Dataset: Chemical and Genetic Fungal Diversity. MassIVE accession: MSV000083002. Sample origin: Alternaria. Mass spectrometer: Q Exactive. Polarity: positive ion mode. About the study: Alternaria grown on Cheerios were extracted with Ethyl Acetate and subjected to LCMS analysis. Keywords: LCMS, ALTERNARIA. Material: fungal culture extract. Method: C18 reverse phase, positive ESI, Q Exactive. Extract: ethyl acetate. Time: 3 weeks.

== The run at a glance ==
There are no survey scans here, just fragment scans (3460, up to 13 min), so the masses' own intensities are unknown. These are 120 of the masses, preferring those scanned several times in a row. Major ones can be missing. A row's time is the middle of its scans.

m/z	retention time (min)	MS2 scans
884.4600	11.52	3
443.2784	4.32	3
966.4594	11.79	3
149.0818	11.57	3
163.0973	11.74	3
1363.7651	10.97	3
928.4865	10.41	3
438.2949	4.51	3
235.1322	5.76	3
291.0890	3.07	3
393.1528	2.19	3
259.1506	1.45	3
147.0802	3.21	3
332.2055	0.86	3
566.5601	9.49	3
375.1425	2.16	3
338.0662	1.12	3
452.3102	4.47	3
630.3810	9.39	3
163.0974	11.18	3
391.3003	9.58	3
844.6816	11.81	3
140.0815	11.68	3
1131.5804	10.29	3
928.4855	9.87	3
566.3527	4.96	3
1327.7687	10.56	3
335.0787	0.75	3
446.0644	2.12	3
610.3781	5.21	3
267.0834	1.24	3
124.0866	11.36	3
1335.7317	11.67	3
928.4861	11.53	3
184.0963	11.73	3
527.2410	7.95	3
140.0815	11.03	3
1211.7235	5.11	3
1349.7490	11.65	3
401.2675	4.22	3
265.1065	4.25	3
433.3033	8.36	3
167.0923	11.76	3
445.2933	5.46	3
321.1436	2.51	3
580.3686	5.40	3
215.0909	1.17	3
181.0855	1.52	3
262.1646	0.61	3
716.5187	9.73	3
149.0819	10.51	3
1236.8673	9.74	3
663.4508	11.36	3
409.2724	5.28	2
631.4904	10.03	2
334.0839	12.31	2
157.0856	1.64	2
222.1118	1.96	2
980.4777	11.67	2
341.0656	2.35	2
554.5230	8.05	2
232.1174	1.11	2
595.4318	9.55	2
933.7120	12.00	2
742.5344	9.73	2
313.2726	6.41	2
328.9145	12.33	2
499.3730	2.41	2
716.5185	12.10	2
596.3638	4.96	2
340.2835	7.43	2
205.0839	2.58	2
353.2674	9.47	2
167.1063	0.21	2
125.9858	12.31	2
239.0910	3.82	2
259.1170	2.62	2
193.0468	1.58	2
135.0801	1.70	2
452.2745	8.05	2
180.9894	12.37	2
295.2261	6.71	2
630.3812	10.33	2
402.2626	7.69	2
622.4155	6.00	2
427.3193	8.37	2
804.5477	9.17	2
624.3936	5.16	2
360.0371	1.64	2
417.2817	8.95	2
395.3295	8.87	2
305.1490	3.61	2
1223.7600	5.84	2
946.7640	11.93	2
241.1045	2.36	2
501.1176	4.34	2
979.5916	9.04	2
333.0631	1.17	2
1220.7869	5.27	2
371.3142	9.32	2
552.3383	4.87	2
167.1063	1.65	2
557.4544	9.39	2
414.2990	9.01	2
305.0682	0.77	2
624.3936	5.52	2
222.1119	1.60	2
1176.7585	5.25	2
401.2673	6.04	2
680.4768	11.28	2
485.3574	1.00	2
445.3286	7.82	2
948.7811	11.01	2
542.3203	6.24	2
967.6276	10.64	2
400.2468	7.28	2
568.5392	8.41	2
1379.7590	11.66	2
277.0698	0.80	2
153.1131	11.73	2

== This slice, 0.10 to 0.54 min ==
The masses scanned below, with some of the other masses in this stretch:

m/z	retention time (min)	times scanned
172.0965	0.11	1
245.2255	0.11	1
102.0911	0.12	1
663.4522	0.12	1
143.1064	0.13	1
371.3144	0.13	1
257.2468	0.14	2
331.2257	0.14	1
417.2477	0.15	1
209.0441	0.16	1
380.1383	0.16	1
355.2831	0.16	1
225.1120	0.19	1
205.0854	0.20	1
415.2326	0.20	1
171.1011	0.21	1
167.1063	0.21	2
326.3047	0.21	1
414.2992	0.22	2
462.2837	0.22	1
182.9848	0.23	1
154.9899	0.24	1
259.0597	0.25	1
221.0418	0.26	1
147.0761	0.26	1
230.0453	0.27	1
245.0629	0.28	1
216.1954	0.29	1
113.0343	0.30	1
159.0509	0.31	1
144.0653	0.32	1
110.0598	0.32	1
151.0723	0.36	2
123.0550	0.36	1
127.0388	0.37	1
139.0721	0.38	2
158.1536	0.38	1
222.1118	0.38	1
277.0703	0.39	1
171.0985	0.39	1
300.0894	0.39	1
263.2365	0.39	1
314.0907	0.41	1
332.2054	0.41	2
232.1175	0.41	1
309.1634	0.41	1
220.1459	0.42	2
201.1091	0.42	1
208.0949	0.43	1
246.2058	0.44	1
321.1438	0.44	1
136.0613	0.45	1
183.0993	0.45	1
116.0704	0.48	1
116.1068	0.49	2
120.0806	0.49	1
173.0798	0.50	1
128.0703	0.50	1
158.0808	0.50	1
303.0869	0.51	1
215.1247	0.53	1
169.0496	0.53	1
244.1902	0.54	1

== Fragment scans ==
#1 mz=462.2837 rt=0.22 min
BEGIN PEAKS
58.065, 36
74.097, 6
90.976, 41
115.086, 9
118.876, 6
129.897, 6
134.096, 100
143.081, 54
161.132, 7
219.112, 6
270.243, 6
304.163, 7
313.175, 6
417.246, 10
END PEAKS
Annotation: Small ions: 161.132 C12H17+, 143.081 C6H11N2O2+, 134.096 C9H12N+, 115.086 C5H11N2O+, 74.097 C4H12N+, 58.065 C3H8N+.

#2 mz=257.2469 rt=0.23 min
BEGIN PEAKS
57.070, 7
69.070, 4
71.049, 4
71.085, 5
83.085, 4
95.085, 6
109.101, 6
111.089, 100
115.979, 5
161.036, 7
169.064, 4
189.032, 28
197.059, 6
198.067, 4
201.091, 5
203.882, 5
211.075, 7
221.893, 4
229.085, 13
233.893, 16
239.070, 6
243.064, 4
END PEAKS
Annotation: Tentative composition C16H33O2+. Much of the strong signal is not assigned to this ion.

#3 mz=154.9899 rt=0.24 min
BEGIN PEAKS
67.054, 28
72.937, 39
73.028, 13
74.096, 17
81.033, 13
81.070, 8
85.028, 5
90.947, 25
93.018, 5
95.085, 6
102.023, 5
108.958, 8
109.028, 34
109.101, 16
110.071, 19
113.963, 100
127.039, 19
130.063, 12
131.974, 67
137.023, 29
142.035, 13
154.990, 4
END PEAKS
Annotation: Probably not a sample metabolite as such: iron adduct ion, FeC4H7N2O+.

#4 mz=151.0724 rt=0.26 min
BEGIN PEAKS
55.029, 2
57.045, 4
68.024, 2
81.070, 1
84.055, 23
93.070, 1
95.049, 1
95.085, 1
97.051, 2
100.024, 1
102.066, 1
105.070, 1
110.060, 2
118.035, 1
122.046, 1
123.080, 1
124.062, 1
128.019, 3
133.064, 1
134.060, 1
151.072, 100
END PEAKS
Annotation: Small ions: 110.060 C6H8NO+, 97.051 C3H5N4+, 84.055 C3H6N3+, 68.024 C2H2N3+, 57.045 C2H5N2+.

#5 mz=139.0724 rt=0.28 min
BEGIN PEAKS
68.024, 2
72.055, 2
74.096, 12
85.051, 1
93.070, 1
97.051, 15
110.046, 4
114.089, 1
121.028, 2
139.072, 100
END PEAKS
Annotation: Ion C4H7N6+, likely [M+H]+ of C4H6N6; structure open.
Possible structures for C4H6N6 [M+H]+ (probability): 6-(methylideneamino)-1,3,5-triazine-2,4-diamine, C=Nc1nc(N)nc(N)n1 0.41 | 5,6-diiminopyrimidine-2,4-diamine, N=C1N=C(N)N=C(N)C1=N 0.12 | something else 0.47

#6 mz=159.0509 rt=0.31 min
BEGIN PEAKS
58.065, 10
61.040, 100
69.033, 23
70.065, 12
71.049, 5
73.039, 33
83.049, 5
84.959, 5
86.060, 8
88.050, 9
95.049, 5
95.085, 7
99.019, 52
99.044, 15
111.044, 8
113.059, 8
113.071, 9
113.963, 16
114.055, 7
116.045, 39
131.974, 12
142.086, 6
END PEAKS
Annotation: Ion C4H7N4O3+, likely [M+H]+ of C4H6N4O3; structure open.
Peak formulas, by exact mass: 73.039 C2H5N2O+ (C2H2N2O2 lost) | 99.019 C3H3N2O2+ (CH4N2O lost) | 116.045 C3H6N3O2+ (HNCO lost)
Possible structures for C4H6N4O3 [M+H]+ (probability): Allantoin, NC(=O)NC1N=C(O)N=C1O 0.45 | 6-amino-5-nitroso-1,3-diazinane-2,4-dione, NC1NC(=O)NC(=O)C1N=O 0.06 | (5-hydroxy-2-oxo-1H-imidazol-3-yl)urea, NC(=O)Nn1cc(O)[nH]c1=O 0.04 | something else 0.45

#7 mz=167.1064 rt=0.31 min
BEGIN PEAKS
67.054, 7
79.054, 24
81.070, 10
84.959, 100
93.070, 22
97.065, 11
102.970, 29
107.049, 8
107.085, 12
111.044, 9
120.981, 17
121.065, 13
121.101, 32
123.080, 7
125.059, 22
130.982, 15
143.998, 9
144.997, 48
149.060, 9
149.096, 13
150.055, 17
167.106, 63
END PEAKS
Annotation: Composition C10H15O2+; not identified further.

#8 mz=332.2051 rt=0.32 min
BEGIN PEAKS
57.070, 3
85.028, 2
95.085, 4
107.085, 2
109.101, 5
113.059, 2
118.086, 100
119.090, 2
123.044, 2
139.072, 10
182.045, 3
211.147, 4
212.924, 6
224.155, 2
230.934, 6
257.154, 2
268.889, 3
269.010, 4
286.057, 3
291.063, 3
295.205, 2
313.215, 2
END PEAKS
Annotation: Tentative composition C16H30NO6+. A better scan would help confirm this.
Peak formulas, by exact mass: 109.101 C8H13+

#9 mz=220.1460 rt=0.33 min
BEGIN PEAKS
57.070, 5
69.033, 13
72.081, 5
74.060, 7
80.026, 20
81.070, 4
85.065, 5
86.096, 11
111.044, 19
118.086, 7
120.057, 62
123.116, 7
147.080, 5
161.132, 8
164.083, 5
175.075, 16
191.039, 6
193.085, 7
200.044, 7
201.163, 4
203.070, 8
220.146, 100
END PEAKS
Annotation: Ion C11H23ClNO+, likely [M+H]+ of C11H22ClNO; structure open.
Peak formulas, by exact mass: 57.070 C4H9+ | 69.033 C4H5O+ | 72.081 C4H10N+ | 74.060 C3H8NO+ | 80.026 C2H7ClN+ | 81.070 C6H9+ | 85.065 C5H9O+ | 86.096 C5H12N+ | 120.057 C5H11ClN+ | 123.116 C9H15+ | 164.083 C7H15ClNO+ (C4H8 lost) | 220.146 C11H23ClNO+ (precursor)
Possible structures for C11H22ClNO [M+H]+ (probability): CC1(C)CC(O)CC(C)(C)N1CCCl (in silico) 0.17 | something else 0.83

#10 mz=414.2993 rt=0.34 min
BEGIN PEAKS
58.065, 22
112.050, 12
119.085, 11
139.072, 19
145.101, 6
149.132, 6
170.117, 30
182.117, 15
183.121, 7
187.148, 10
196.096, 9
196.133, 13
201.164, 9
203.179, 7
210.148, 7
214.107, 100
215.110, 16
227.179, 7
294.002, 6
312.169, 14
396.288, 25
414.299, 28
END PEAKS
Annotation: Ion C26H40NO3+, likely [M+H]+ of C26H39NO3; structure open.

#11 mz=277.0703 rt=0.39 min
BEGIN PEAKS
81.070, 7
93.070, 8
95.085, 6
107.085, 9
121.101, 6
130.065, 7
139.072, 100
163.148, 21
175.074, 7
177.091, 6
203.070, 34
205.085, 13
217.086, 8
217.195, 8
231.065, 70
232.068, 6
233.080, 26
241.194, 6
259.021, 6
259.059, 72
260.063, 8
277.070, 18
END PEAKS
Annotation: Ion C14H13O6+, likely [M+H]+ of C14H12O6; structure open.
Peak formulas, by exact mass: 81.070 C6H9+ | 93.070 C7H9+ | 175.074 C11H11O2+ | 177.091 C11H13O2+ (C3O4 lost) | 203.070 C12H11O3+ (C2H2O3 lost) | 205.085 C12H13O3+ (C2O3 lost) | 231.065 C13H11O4+ (CH2O2 lost) | 233.080 C13H13O4+ (CO2 lost) | 259.059 C14H11O5+ (H2O lost) | 277.070 C14H13O6+ (precursor)

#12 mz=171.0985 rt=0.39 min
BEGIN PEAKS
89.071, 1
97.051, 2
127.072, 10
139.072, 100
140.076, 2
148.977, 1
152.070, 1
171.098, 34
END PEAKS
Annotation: [M+H]+ of C5H10N6O, probably 2-N-(methoxymethyl)-1,3,5-triazine-2,4,6-triamine, COCNc1nc(N)nc(N)n1.
Possible structures for C5H10N6O [M+H]+ (probability): 2-N-(methoxymethyl)-1,3,5-triazine-2,4,6-triamine, COCNc1nc(N)nc(N)n1 0.73 | something else 0.27

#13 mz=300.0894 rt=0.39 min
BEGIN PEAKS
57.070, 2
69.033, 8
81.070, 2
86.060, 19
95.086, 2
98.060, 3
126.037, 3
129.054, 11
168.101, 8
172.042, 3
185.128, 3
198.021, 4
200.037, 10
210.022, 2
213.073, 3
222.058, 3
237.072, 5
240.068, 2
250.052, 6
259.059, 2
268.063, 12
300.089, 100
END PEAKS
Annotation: Tentative formulas, best first: C13H18NO5S+ 0.88. If right, neutral C13H17NO5S, [M+H]+. Under C13H18NO5S+: peaks explained: 268.063 C12H14NO4S+, 250.052 C12H12NO3S+, 240.068 C11H14NO3S+, 222.058 C11H12NO2S+, 210.022 C9H8NO3S+, 200.037 C8H10NO3S+, 198.021 C8H8NO3S+, 172.042 C7H10NO2S+, 168.101 C9H14NO2+, 129.054 C6H9O3+, 126.037 C6H8NS+, 98.060 C5H8NO+, 95.086 C7H11+, 86.060 C4H8NO+, 81.070 C6H9+, 69.033 C4H5O+, 57.070 C4H9+. Losses from the precursor: CH4O to 268.063, C2H4O2 to 240.068.

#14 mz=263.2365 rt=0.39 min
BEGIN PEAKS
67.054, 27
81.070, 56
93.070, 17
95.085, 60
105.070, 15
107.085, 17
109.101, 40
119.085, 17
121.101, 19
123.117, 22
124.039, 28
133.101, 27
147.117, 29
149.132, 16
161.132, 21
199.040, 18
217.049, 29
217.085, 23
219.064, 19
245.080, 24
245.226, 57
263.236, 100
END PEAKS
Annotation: Tentatively the lipid FA 18:2 (C18H32O2, [M+H-H2O]+).
Peak formulas, by exact mass: 67.054 C5H7+ | 81.070 C6H9+ | 93.070 C7H9+ | 95.085 C7H11+ | 105.070 C8H9+ | 107.085 C8H11+ | 109.101 C8H13+ | 119.085 C9H11+ | 121.101 C9H13+ | 123.117 C9H15+ | 133.101 C10H13+ | 147.117 C11H15+ | 149.132 C11H17+ | 161.132 C12H17+ | 245.226 C18H29+ (H2O lost) | 263.236 C18H31O+ (precursor)

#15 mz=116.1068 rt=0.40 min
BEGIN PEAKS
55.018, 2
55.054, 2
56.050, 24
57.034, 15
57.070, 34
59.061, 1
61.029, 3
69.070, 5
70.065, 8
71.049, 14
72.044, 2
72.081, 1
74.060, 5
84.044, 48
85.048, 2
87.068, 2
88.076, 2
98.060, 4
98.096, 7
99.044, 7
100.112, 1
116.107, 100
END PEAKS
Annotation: Composition C6H14NO+; not identified further.
Peak formulas, by exact mass: 56.050 C3H6N+ (C3H8O lost) | 57.034 C3H5O+ (C3H9N lost) | 57.070 C4H9+ (C2H5NO lost) | 69.070 C5H9+ (CH5NO lost) | 70.065 C4H8N+ (C2H6O lost) | 71.049 C4H7O+ (C2H7N lost) | 72.044 C3H6NO+ (C3H8 lost) | 74.060 C3H8NO+ (C3H6 lost) | 88.076 C4H10NO+ (C2H4 lost) | 98.096 C6H12N+ (H2O lost) | 116.107 C6H14NO+ (precursor)

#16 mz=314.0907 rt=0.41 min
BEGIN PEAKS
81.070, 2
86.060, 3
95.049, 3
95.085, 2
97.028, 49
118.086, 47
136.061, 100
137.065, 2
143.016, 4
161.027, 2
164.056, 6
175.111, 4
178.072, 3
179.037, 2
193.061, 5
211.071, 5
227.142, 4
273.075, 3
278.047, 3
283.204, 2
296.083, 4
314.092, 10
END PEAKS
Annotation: Tentatively 5'-Deoxy-5'-(methylsulfinyl)adenosine, C[S+]([O-])CC1OC(n2cnc3c(N)ncnc32)C(O)C1O or a related isomer (C11H15N5O4S, [M+H]+). Likely class: 5'-deoxyribonucleosides.
Peak formulas, by exact mass: 97.028 C5H5O2+ | 118.086 C5H12NO2+ | 136.061 C5H6N5+ | 143.016 C6H7O2S+ | 164.056 C6H6N5O+ | 193.061 C9H9N2O3+ | 211.071 C9H11N2O4+ | 314.092 C11H16N5O4S+ (precursor)
Possible structures for C11H15N5O4S [M+H]+ (probability): 5'-Deoxy-5'-(methylsulfinyl)adenosine, C[S+]([O-])CC1OC(n2cnc3c(N)ncnc32)C(O)C1O 0.24 | something else 0.76

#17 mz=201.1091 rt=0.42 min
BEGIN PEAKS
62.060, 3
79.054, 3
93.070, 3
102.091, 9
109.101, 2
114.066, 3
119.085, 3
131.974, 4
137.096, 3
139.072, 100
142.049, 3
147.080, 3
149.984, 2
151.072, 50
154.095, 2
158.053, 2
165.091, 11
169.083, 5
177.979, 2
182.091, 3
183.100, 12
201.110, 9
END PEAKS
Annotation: Ion C6H13N6O2+, likely [M+H]+ of C6H12N6O2; structure open. A better scan would help confirm this.
Possible structures for C6H12N6O2 [M+H]+ (probability): COCNc1nc(N)nc(NCO)n1 0.17 | something else 0.83

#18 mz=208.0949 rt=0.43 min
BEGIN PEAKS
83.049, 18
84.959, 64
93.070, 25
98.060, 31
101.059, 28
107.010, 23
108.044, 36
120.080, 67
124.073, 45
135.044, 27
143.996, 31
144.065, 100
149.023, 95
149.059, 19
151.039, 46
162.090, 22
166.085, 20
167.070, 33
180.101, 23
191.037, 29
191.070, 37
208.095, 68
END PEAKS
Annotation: Losses from the precursor: CO to 180.101, C2H2O to 166.085, CH2O2 to 162.090. Small ions: 144.065 C6H10NO3+, 120.080 C8H10N+, 108.044 C6H6NO+, 101.059 C5H9O2+, 98.060 C5H8NO+, 93.070 C7H9+, 83.049 C5H7O+. Often a marker: 120.080 (phenylalanine immonium); isomers are possible.

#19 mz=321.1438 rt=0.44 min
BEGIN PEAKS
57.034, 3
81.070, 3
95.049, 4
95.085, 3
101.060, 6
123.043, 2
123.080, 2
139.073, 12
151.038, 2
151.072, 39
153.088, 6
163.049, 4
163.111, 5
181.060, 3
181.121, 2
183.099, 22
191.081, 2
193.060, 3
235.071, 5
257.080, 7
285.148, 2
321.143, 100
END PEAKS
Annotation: Small ions: 163.111 C11H15O+, 123.080 C8H11O+, 101.060 C5H9O2+, 95.085 C7H11+, 95.049 C6H7O+, 81.070 C6H9+, 57.034 C3H5O+.

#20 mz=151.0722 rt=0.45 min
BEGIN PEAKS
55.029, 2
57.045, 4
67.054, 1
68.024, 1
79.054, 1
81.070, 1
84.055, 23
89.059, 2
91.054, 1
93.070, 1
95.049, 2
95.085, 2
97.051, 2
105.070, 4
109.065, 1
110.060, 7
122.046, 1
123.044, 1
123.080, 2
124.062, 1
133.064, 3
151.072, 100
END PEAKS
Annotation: Tentative composition C7H12NaO2+. Another ion of the same compound would help confirm this.

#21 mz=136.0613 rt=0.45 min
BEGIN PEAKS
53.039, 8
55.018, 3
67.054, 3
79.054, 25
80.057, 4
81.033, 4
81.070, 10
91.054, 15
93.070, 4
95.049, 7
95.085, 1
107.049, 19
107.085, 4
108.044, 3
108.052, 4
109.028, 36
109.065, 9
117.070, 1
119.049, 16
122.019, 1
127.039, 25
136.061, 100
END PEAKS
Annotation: Tentative composition C5H6N5+.

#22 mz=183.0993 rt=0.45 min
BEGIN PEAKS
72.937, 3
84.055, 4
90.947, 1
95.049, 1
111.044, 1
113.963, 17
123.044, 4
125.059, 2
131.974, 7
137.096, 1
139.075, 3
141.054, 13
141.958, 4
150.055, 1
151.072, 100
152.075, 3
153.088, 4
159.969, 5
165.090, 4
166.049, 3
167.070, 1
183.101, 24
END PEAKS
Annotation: Losses from the precursor: CH4O to 151.072. Small ions: 141.054 C7H9O3+.

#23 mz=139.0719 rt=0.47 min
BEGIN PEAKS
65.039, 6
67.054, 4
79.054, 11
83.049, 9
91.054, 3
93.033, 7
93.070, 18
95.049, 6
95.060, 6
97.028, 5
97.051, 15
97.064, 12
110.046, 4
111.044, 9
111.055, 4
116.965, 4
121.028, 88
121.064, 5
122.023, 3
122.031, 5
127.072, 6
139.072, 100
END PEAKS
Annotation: Tentative composition C4H7N6+. A better scan would help confirm this.

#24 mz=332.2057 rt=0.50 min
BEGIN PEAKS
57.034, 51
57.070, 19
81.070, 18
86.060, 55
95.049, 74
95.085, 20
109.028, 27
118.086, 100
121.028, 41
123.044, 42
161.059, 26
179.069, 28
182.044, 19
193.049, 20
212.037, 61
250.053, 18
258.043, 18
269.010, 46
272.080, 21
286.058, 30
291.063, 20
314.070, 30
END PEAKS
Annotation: Tentative composition C16H30NO6+. A better scan would help confirm this.
Peak formulas, by exact mass: 57.034 C3H5O+ | 57.070 C4H9+ | 81.070 C6H9+ | 95.049 C6H7O+ | 95.085 C7H11+ | 109.028 C6H5O2+ | 121.028 C7H5O2+ | 123.044 C7H7O2+ | 161.059 C10H9O2+ | 179.069 C10H11O3+ | 182.044 C8H8NO4+

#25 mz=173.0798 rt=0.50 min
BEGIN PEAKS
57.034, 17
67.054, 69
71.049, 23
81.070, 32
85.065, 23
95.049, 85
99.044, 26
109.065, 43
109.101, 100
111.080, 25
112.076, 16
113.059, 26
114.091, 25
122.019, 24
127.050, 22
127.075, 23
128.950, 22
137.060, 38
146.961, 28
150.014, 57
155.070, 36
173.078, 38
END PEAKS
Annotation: Losses from the precursor: H2O to 155.070, 2 H2O to 137.060, C2H4O2 to 113.059, CH2O2 + H2O to 109.065. Small ions: 155.070 C8H11O3+, 127.075 C7H11O2+, 127.050 C5H7N2O2+, 113.059 C6H9O2+, 112.076 C6H10NO+, 111.080 C7H11O+, 109.065 C7H9O+, 99.044 C5H7O2+, 95.049 C6H7O+, 85.065 C5H9O+, 81.070 C6H9+, 71.049 C4H7O+, 67.054 C5H7+, 57.034 C3H5O+.

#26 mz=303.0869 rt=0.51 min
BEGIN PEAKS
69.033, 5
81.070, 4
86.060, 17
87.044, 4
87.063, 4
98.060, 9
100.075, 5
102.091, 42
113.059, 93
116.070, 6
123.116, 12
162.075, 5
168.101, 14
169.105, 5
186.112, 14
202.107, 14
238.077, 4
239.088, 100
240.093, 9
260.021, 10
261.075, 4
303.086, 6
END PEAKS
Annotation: Tentative composition C16H15O6+. A better scan would help confirm this. Much of the strong signal is not assigned to this ion.

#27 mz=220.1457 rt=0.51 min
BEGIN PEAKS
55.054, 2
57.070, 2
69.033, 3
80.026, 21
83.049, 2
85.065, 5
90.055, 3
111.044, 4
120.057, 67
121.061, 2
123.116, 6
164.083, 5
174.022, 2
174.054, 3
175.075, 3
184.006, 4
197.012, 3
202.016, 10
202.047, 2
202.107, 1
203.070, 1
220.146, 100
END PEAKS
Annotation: Ion C11H23ClNO+, likely [M+H]+ of C11H22ClNO; structure open.
Peak formulas, by exact mass: 80.026 C2H7ClN+ | 85.065 C5H9O+ | 120.057 C5H11ClN+ | 123.116 C9H15+ | 164.083 C7H15ClNO+ (C4H8 lost) | 220.146 C11H23ClNO+ (precursor)
Possible structures for C11H22ClNO [M+H]+ (probability): CC1(C)CC(O)CC(C)(C)N1CCCl (in silico) 0.13 | something else 0.87

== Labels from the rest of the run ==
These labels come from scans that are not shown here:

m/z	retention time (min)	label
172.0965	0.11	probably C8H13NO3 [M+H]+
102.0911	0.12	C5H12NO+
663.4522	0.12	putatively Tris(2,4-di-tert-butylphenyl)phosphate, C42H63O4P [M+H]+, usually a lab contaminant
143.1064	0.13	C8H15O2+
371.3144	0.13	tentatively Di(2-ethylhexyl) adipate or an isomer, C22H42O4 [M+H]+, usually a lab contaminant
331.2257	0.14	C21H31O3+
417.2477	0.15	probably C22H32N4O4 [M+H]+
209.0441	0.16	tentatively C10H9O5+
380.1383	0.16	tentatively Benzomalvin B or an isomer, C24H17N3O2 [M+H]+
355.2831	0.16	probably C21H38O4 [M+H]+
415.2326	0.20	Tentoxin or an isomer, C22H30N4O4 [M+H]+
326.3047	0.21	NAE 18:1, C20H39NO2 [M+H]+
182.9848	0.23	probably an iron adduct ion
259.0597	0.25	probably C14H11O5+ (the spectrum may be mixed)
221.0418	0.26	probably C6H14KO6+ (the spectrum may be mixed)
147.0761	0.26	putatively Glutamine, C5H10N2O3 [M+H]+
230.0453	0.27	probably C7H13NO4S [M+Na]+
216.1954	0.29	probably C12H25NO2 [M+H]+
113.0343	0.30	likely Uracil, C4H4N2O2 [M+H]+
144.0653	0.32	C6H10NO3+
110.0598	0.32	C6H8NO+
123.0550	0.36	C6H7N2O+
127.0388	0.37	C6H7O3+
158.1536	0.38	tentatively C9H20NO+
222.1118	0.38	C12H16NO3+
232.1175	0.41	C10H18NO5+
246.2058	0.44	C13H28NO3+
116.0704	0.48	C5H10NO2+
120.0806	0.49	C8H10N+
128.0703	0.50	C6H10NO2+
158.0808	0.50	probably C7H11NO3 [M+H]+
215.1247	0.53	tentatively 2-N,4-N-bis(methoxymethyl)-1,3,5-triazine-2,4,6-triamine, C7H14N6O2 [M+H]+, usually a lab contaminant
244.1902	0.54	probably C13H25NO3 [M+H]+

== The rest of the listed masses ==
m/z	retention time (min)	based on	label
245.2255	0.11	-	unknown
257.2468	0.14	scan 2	tentatively C16H33O2+ (the spectrum may be mixed)
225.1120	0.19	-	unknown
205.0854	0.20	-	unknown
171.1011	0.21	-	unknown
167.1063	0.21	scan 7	probably C10H15O2+
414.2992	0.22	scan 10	probably C26H39NO3 [M+H]+
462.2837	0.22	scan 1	unknown
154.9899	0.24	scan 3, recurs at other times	probably an iron adduct ion (perhaps background, or a peak's tail)
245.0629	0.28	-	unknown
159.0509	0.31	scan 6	probably C4H6N4O3 [M+H]+
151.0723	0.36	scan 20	tentatively C7H12NaO2+
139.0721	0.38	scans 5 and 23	probably C4H6N6 [M+H]+
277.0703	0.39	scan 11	probably C14H12O6 [M+H]+
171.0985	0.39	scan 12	likely 2-N-(methoxymethyl)-1,3,5-triazine-2,4,6-triamine, C5H10N6O [M+H]+
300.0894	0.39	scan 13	unknown
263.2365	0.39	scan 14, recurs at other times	tentatively FA 18:2, C18H32O2 [M+H-H2O]+ (perhaps background, or a peak's tail)
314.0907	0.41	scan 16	tentatively 5'-Deoxy-5'-(methylsulfinyl)adenosine or an isomer, C11H15N5O4S [M+H]+
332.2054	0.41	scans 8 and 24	tentatively C16H30NO6+
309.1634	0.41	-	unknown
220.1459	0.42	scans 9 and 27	probably C11H22ClNO [M+H]+
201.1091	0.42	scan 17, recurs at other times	probably C6H12N6O2 [M+H]+ (perhaps background, or a peak's tail)
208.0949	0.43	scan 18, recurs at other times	unknown (perhaps background, or a peak's tail)
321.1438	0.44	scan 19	unknown
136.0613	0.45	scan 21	tentatively C5H6N5+
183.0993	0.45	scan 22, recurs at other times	unknown (perhaps background, or a peak's tail)
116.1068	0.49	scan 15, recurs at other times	C6H14NO+ (perhaps background, or a peak's tail)
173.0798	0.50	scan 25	unknown
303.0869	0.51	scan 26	tentatively C16H15O6+ (the spectrum may be mixed)
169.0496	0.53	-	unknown